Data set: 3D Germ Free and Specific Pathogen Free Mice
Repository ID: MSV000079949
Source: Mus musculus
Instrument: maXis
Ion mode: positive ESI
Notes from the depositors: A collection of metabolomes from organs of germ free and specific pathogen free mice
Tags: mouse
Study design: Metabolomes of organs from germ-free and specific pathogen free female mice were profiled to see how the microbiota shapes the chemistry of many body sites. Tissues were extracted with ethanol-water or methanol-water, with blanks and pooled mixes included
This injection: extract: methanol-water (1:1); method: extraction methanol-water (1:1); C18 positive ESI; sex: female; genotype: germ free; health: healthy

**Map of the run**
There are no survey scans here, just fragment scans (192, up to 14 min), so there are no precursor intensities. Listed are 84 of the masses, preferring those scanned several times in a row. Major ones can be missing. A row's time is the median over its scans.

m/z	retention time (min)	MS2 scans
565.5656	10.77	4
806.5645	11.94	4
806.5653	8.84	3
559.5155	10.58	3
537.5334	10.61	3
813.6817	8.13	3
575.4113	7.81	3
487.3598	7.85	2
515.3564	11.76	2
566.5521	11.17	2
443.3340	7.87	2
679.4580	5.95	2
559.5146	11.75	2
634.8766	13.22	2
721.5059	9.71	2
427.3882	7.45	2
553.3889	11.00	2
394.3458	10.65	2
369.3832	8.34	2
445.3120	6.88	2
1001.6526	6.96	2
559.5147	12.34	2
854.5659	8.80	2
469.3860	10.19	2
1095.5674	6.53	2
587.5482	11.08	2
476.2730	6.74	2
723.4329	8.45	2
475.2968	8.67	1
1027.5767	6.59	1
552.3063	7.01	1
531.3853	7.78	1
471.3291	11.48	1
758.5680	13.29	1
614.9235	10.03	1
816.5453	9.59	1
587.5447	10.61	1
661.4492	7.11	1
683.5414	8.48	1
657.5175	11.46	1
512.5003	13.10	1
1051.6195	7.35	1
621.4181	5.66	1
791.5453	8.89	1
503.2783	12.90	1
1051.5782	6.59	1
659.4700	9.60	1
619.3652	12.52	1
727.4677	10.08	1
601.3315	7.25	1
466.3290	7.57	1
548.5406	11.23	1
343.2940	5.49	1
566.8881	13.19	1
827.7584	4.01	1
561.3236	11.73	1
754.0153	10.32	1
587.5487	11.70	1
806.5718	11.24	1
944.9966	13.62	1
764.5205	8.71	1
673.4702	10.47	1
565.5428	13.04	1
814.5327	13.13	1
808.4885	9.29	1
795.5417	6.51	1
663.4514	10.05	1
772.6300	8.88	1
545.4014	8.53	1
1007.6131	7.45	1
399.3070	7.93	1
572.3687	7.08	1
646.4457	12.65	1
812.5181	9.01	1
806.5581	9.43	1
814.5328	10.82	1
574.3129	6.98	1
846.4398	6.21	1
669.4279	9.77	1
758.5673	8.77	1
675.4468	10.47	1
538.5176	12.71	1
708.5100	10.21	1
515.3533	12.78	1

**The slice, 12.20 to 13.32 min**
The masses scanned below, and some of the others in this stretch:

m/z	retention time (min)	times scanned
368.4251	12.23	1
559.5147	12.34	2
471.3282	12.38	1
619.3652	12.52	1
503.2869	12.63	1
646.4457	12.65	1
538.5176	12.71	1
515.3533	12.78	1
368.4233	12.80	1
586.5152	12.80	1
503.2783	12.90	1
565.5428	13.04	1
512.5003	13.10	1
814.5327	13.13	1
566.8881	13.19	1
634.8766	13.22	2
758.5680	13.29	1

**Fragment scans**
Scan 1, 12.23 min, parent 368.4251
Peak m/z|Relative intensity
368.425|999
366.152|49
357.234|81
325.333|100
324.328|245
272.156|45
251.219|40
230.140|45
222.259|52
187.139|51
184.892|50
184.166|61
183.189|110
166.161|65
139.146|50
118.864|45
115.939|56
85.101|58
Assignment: Tentative composition C25H54N+. This scan alone may not settle the call.

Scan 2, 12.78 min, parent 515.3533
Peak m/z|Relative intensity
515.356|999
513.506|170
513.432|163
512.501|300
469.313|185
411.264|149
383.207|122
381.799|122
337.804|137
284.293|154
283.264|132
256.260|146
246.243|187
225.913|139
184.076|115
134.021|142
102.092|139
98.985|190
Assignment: Neutral losses: C2H6O to 469.313. By mass alone: 102.092 C5H12NO+.

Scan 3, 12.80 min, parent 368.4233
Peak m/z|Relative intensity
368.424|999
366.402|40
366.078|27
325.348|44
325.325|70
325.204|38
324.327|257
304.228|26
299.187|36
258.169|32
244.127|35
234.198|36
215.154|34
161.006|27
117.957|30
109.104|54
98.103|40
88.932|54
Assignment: Tentative composition C25H54N+. This scan alone may not settle the call.

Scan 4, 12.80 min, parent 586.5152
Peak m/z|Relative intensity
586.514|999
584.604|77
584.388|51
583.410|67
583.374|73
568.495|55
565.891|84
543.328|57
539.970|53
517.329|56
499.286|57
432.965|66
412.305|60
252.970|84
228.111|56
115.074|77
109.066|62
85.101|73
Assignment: Tentative composition C36H69NNaO3+. This ion alone may not settle the call.

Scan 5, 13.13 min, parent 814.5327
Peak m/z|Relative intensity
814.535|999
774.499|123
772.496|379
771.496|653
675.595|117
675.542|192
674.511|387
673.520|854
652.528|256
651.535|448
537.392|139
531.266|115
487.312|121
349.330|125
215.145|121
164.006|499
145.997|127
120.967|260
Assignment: A weak lead: PE 40:6, C45H78NO8P, [M+Na]+. (p = 0.57).
Peaks: 814.535 = C45H78NNaO8P+ precursor; 771.496 = C43H73NaO8P+ (C2H5N lost); 675.595 = C44H78NNaO2+•; 145.997 = C2H6NNaO3P+

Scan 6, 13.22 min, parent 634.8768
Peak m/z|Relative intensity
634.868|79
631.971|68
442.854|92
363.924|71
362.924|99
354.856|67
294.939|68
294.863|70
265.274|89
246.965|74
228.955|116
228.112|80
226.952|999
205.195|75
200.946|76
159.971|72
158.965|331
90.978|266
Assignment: Likely salt cluster ion. (p = 0.65)

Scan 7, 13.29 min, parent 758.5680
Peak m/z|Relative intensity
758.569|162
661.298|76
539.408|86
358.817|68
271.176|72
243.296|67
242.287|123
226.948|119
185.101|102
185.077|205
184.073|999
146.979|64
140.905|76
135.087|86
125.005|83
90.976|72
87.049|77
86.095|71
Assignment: C42H81NO8P+; most likely C42H80NO8P as [M+H]+. No structure assigned. (p = 0.81).
Peaks: 758.569 = C42H81NO8P+ precursor; 539.408 = C28H60O7P+; 184.073 = C5H15NO4P+

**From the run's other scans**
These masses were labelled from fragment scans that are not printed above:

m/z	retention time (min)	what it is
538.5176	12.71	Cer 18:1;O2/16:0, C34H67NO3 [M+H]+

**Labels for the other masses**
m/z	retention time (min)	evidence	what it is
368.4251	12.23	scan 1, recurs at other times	tentatively C25H54N+ (perhaps background, or a peak's tail)
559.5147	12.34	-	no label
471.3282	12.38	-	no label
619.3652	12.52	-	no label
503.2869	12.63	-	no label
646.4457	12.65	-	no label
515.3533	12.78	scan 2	no label
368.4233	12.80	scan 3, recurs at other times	tentatively C25H54N+ (perhaps background, or a peak's tail)
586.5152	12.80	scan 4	tentatively C36H69NNaO3+
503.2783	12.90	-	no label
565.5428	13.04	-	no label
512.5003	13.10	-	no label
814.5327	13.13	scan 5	tentatively PE 40:6, C45H78NO8P [M+Na]+
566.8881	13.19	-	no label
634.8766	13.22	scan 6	probably a salt cluster ion
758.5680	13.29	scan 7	probably C42H80NO8P [M+H]+